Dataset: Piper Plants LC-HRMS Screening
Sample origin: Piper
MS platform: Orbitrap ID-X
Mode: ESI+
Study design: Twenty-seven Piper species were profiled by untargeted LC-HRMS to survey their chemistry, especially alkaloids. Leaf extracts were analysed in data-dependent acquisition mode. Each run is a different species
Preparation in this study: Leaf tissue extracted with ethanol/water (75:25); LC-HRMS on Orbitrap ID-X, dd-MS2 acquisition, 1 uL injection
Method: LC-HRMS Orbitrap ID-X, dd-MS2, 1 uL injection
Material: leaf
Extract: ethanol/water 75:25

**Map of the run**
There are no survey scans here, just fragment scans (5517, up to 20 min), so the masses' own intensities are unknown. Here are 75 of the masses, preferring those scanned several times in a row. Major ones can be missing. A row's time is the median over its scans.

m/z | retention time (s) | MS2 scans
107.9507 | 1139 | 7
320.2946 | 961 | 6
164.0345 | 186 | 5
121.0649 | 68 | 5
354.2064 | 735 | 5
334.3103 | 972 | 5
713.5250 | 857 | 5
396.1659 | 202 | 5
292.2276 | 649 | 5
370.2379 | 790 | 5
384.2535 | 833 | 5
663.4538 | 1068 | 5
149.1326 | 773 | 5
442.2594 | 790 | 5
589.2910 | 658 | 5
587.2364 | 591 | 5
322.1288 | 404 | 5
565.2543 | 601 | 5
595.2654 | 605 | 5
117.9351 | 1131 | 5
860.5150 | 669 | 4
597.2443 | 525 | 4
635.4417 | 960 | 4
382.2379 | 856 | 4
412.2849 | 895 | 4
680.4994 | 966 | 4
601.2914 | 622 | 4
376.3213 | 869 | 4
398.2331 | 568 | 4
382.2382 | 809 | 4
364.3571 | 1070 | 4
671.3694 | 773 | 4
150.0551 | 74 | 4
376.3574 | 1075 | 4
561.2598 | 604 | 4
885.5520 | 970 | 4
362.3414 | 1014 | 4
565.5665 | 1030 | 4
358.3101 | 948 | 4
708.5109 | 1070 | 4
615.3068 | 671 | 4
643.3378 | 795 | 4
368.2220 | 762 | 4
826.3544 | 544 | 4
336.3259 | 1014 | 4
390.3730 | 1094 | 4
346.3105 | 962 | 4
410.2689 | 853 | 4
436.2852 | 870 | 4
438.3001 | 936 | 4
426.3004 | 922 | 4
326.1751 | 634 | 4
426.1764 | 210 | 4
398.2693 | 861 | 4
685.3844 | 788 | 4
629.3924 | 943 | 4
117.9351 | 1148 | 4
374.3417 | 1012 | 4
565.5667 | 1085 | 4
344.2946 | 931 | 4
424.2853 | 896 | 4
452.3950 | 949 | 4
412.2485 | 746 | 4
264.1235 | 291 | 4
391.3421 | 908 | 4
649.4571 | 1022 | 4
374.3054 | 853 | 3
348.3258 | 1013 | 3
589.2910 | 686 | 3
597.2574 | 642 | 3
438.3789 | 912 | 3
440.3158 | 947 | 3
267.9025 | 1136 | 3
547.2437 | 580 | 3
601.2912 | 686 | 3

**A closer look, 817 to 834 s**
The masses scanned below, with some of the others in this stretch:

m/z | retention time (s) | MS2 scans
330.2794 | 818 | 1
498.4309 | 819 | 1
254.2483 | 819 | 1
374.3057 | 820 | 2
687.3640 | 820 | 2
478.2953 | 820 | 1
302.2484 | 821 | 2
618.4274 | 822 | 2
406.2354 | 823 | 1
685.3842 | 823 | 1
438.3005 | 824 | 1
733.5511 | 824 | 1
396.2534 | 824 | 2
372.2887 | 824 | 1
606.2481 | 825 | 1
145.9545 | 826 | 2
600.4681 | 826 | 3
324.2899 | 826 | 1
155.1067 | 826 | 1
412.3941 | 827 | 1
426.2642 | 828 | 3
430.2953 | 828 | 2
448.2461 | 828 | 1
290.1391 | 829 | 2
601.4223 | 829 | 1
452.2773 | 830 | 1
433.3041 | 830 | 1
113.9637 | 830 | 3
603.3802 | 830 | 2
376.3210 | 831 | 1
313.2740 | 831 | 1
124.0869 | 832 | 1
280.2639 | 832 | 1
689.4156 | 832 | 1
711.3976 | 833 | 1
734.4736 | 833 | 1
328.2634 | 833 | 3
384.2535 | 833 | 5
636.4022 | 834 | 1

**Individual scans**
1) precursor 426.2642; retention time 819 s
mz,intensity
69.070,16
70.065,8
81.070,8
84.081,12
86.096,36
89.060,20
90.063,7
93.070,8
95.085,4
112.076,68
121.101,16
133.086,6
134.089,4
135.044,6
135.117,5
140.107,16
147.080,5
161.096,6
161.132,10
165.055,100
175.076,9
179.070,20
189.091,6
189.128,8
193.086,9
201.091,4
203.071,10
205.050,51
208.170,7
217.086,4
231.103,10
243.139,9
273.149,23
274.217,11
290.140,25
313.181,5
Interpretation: Likely formula C26H35NO4 ([M+H]+, ion C26H36NO4+). (p = 0.84).
Annotated peaks: m/z 69.070 C5H9+; m/z 70.065 C4H8N+; m/z 81.070 C6H9+; m/z 84.081 C5H10N+; m/z 86.096 C5H12N+; m/z 93.070 C7H9+; m/z 95.085 C7H11+; m/z 112.076 C6H10NO+; m/z 121.101 C9H13+; m/z 135.044 C8H7O2+; m/z 135.117 C10H15+; m/z 140.107 C8H14NO+; m/z 147.080 C10H11O+; m/z 161.096 C11H13O+; m/z 161.132 C12H17+; m/z 165.055 C9H9O3+; m/z 175.076 C11H11O2+; m/z 179.070 C10H11O3+; m/z 189.091 C12H13O2+; m/z 189.128 C13H17O+; m/z 193.086 C11H13O3+; m/z 203.071 C12H11O3+; m/z 205.050 C11H9O4+; m/z 208.170 C13H22NO+; m/z 217.086 C13H13O3+; m/z 273.149 C17H21O3+ (C9H15NO lost); m/z 274.217 C18H28NO+ (C8H8O3 lost); m/z 290.140 C16H20NO4+ (C10H16 lost); m/z 313.181 C20H25O3+ (C6H11NO lost)

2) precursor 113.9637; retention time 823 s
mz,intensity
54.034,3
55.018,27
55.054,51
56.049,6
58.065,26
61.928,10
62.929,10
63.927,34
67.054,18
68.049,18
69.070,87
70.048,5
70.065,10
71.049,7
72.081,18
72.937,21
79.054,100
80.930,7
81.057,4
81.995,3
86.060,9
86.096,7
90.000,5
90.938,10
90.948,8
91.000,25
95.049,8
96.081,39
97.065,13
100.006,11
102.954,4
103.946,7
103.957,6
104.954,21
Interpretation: No annotation.

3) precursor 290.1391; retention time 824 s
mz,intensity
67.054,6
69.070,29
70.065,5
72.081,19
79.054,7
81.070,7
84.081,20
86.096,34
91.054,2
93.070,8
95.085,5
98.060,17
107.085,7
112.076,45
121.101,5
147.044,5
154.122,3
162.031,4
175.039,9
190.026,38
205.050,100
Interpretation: The ion is C16H20NO4+. (p = 1.00).
Annotated peaks: m/z 67.054 C5H7+; m/z 69.070 C5H9+; m/z 70.065 C4H8N+; m/z 72.081 C4H10N+; m/z 79.054 C6H7+; m/z 81.070 C6H9+; m/z 84.081 C5H10N+; m/z 86.096 C5H12N+; m/z 93.070 C7H9+ (C9H11NO4 lost); m/z 95.085 C7H11+ (C9H9NO4 lost); m/z 98.060 C5H8NO+ (C11H12O3 lost); m/z 107.085 C8H11+ (C8H9NO4 lost); m/z 112.076 C6H10NO+ (C10H10O3 lost); m/z 121.101 C9H13+ (C7H7NO4 lost); m/z 147.044 C9H7O2+ (C7H13NO2 lost); m/z 175.039 C10H7O3+ (C6H13NO lost); m/z 190.026 C10H6O4+•; m/z 205.050 C11H9O4+ (C5H11N lost)

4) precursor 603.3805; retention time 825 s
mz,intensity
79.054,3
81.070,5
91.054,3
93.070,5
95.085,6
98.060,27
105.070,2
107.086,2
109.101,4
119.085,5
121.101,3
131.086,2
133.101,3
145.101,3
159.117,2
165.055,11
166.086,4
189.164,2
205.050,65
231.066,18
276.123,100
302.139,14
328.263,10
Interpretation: The ion is C37H51N2O5+. (p = 0.91).
Annotated peaks: m/z 81.070 C6H9+; m/z 93.070 C7H9+; m/z 95.085 C7H11+; m/z 98.060 C5H8NO+; m/z 119.085 C9H11+; m/z 165.055 C9H9O3+; m/z 205.050 C11H9O4+; m/z 231.066 C13H11O4+; m/z 276.123 C15H18NO4+; m/z 302.139 C17H20NO4+; m/z 328.263 C22H34NO+

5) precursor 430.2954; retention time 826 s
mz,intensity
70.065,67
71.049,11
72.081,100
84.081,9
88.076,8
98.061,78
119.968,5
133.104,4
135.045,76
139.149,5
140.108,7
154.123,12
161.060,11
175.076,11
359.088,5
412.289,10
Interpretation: Likely formula C26H39NO4 ([M+H]+, ion C26H40NO4+). (p = 0.98).
Annotated peaks: m/z 70.065 C4H8N+; m/z 71.049 C4H7O+; m/z 72.081 C4H10N+; m/z 84.081 C5H10N+; m/z 88.076 C4H10NO+; m/z 98.061 C5H8NO+; m/z 135.045 C8H7O2+; m/z 139.149 C10H19+; m/z 154.123 C9H16NO+; m/z 161.060 C10H9O2+; m/z 175.076 C11H11O2+

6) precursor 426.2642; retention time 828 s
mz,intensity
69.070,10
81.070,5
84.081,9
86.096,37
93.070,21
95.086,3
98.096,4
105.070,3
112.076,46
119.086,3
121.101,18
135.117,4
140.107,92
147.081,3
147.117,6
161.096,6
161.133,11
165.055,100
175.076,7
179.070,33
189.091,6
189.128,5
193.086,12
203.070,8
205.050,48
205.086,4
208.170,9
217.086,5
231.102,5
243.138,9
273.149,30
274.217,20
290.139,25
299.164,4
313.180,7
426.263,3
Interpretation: Likely formula C26H35NO4 ([M+H]+, ion C26H36NO4+). (p = 0.84).
Annotated peaks: m/z 69.070 C5H9+; m/z 81.070 C6H9+; m/z 84.081 C5H10N+; m/z 86.096 C5H12N+; m/z 93.070 C7H9+; m/z 98.096 C6H12N+; m/z 112.076 C6H10NO+; m/z 121.101 C9H13+; m/z 135.117 C10H15+; m/z 140.107 C8H14NO+; m/z 147.117 C11H15+; m/z 161.096 C11H13O+; m/z 161.133 C12H17+; m/z 165.055 C9H9O3+; m/z 175.076 C11H11O2+; m/z 179.070 C10H11O3+; m/z 189.091 C12H13O2+; m/z 189.128 C13H17O+; m/z 193.086 C11H13O3+; m/z 203.070 C12H11O3+; m/z 205.050 C11H9O4+; m/z 208.170 C13H22NO+; m/z 217.086 C13H13O3+; m/z 231.102 C14H15O3+ (C12H21NO lost); m/z 243.138 C16H19O2+ (C10H17NO2 lost); m/z 273.149 C17H21O3+ (C9H15NO lost); m/z 274.217 C18H28NO+ (C8H8O3 lost); m/z 290.139 C16H20NO4+ (C10H16 lost); m/z 313.180 C20H25O3+ (C6H11NO lost); m/z 426.263 C26H36NO4+ precursor

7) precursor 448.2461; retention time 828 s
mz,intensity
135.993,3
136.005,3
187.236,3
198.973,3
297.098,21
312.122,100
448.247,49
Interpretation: Best ion formula, uncertain: C26H35NNaO4+. Another ion of the same compound would help confirm this. (p = 0.72).
Annotated peaks: m/z 297.098 C15H16NNaO4+•; m/z 448.247 C26H35NNaO4+ precursor

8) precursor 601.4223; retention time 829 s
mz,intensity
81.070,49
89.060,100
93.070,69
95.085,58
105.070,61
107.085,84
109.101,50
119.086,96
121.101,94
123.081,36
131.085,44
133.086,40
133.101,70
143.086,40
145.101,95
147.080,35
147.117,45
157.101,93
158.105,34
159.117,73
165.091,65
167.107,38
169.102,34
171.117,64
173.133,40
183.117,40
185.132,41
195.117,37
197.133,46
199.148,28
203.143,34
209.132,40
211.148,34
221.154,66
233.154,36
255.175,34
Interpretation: The ion is C40H57O4+. (p = 1.00).
Annotated peaks: m/z 81.070 C6H9+; m/z 93.070 C7H9+; m/z 95.085 C7H11+; m/z 105.070 C8H9+; m/z 107.085 C8H11+; m/z 109.101 C8H13+; m/z 119.086 C9H11+; m/z 121.101 C9H13+; m/z 123.081 C8H11O+; m/z 131.085 C10H11+; m/z 133.101 C10H13+; m/z 143.086 C11H11+; m/z 145.101 C11H13+; m/z 147.080 C10H11O+; m/z 147.117 C11H15+; m/z 157.101 C12H13+; m/z 159.117 C12H15+; m/z 165.091 C10H13O2+; m/z 167.107 C10H15O2+; m/z 169.102 C13H13+; m/z 171.117 C13H15+; m/z 173.133 C13H17+; m/z 183.117 C14H15+; m/z 185.132 C14H17+; m/z 195.117 C15H15+; m/z 197.133 C15H17+; m/z 199.148 C15H19+; m/z 203.143 C14H19O+; m/z 209.132 C16H17+; m/z 211.148 C16H19+; m/z 233.154 C15H21O2+; m/z 255.175 C18H23O+

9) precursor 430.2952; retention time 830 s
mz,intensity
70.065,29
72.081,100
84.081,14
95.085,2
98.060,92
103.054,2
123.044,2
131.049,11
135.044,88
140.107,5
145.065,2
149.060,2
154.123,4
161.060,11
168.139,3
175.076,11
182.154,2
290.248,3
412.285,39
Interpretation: The ion is C26H40NO4+. (p = 1.00). Likely class: Benzodioxoles.
Annotated peaks: m/z 70.065 C4H8N+; m/z 72.081 C4H10N+; m/z 84.081 C5H10N+; m/z 98.060 C5H8NO+; m/z 131.049 C9H7O+; m/z 135.044 C8H7O2+; m/z 140.107 C8H14NO+; m/z 154.123 C9H16NO+; m/z 161.060 C10H9O2+; m/z 175.076 C11H11O2+; m/z 412.285 C26H38NO3+ (H2O lost)

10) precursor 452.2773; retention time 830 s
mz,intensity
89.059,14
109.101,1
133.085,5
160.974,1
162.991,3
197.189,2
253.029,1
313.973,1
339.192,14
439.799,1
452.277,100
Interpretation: Elutes with scan 5, and the two masses fit one molecule, C26H39NO4, as [M+H]+ there and [M+Na]+ here. That would make the ion C26H39NNaO4+.
Annotated peaks: m/z 109.101 C8H13+; m/z 197.189 C13H25O+; m/z 339.192 C20H28NaO3+ (C6H11NO lost); m/z 452.277 C26H39NNaO4+ precursor

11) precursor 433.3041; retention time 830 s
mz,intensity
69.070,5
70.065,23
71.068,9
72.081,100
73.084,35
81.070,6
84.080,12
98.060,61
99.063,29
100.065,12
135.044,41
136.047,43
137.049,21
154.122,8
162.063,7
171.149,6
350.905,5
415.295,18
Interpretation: By mass alone: 171.149 C9H19N2O+, 98.060 C5H8NO+, 84.080 C5H10N+, 81.070 C6H9+, 72.081 C4H10N+, 70.065 C4H8N+, 69.070 C5H9+. Often a marker: 70.065 (proline immonium); isomers are possible.

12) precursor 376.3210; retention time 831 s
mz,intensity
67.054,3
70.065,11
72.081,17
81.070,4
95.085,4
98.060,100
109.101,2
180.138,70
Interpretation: A weak lead: FA 20:3;O amide of pyrrolidine, C24H41NO2, [M+H]+. (p = 0.58).
Annotated peaks: m/z 70.065 C4H8N+; m/z 72.081 C4H10N+; m/z 81.070 C6H9+; m/z 95.085 C7H11+; m/z 98.060 C5H8NO+; m/z 180.138 C11H18NO+ (C13H24O lost)

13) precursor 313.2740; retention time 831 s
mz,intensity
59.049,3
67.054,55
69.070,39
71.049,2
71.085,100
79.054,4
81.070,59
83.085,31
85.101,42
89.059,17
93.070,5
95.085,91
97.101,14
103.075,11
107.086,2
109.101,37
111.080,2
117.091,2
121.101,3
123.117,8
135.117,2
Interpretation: The ion is C19H37O3+. (p = 1.00).
Annotated peaks: m/z 67.054 C5H7+; m/z 69.070 C5H9+; m/z 71.085 C5H11+; m/z 79.054 C6H7+; m/z 81.070 C6H9+; m/z 83.085 C6H11+; m/z 85.101 C6H13+; m/z 93.070 C7H9+; m/z 95.085 C7H11+; m/z 97.101 C7H13+; m/z 103.075 C5H11O2+; m/z 109.101 C8H13+; m/z 123.117 C9H15+ (C10H22O3 lost)

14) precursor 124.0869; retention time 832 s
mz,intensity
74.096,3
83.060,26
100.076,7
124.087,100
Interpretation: The ion is C6H10N3+. (p = 0.99).
Annotated peaks: m/z 83.060 C4H7N2+ (C2H3N lost); m/z 124.087 C6H10N3+ precursor

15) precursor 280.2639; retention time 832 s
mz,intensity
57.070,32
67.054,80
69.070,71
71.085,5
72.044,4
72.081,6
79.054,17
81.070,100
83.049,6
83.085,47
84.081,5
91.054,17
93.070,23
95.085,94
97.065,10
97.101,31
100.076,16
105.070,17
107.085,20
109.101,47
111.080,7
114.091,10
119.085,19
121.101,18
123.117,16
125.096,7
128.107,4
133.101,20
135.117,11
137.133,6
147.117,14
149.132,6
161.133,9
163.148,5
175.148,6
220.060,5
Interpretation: The ion is C18H34NO+. (p = 1.00).
Annotated peaks: m/z 57.070 C4H9+; m/z 67.054 C5H7+; m/z 69.070 C5H9+; m/z 71.085 C5H11+; m/z 72.081 C4H10N+; m/z 79.054 C6H7+; m/z 81.070 C6H9+ (C12H25NO lost); m/z 83.049 C5H7O+ (C13H27N lost); m/z 83.085 C6H11+ (C12H23NO lost); m/z 84.081 C5H10N+ (C13H24O lost); m/z 91.054 C7H7+; m/z 93.070 C7H9+ (C11H25NO lost); m/z 95.085 C7H11+ (C11H23NO lost); m/z 97.065 C6H9O+ (C12H25N lost); m/z 97.101 C7H13+ (C11H21NO lost); m/z 100.076 C5H10NO+ (C13H24 lost); m/z 105.070 C8H9+; m/z 107.085 C8H11+ (C10H23NO lost); m/z 109.101 C8H13+ (C10H21NO lost); m/z 111.080 C7H11O+ (C11H23N lost); m/z 114.091 C6H12NO+ (C12H22 lost); m/z 119.085 C9H11+; m/z 121.101 C9H13+ (C9H21NO lost); m/z 123.117 C9H15+ (C9H19NO lost); m/z 125.096 C8H13O+ (C10H21N lost); m/z 128.107 C7H14NO+ (C11H20 lost); m/z 133.101 C10H13+; m/z 135.117 C10H15+ (C8H19NO lost); m/z 137.133 C10H17+ (C8H17NO lost); m/z 147.117 C11H15+; m/z 149.132 C11H17+ (C7H17NO lost); m/z 163.148 C12H19+ (C6H15NO lost)

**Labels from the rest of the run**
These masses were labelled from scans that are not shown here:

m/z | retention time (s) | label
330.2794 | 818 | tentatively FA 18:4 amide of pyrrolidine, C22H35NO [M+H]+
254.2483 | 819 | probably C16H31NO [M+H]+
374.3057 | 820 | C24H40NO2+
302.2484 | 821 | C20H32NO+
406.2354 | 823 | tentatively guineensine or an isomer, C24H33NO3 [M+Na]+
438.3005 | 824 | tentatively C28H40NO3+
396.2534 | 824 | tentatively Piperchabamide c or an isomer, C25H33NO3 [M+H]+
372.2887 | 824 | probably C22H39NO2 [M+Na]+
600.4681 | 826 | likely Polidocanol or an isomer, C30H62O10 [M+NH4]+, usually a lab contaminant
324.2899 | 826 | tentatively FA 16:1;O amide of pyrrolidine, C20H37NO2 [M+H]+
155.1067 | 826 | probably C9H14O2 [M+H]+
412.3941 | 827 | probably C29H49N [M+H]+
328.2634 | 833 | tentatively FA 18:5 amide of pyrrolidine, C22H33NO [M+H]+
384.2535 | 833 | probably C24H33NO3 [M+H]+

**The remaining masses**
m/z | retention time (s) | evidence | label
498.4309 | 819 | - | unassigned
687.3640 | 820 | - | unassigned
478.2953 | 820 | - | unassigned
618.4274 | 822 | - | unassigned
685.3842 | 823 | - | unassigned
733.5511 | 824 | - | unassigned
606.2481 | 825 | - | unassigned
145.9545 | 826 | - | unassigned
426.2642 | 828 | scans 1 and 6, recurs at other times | probably C26H35NO4 [M+H]+ (perhaps background, or a peak's tail)
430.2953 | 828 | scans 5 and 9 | probably C26H39NO4 [M+H]+
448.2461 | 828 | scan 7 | tentatively C26H35NNaO4+
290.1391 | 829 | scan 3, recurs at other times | C16H20NO4+ (perhaps background, or a peak's tail)
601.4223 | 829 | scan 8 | C40H57O4+
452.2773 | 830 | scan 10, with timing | probably [M+Na]+ of the molecule that gives 430.2953 (C26H39NO4)
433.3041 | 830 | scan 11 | unassigned
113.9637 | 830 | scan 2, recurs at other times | unassigned (perhaps background, or a peak's tail)
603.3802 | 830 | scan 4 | C37H51N2O5+
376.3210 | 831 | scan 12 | tentatively FA 20:3;O amide of pyrrolidine, C24H41NO2 [M+H]+
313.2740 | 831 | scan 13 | C19H37O3+
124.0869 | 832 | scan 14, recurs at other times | C6H10N3+ (perhaps background, or a peak's tail)
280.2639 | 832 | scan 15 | C18H34NO+
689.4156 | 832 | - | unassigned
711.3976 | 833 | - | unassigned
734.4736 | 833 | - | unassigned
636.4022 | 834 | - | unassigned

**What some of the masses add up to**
- At 828 s, 2 masses probably come from one molecule, C26H39NO4: 430.2953 [M+H]+ and 452.2773 [M+Na]+.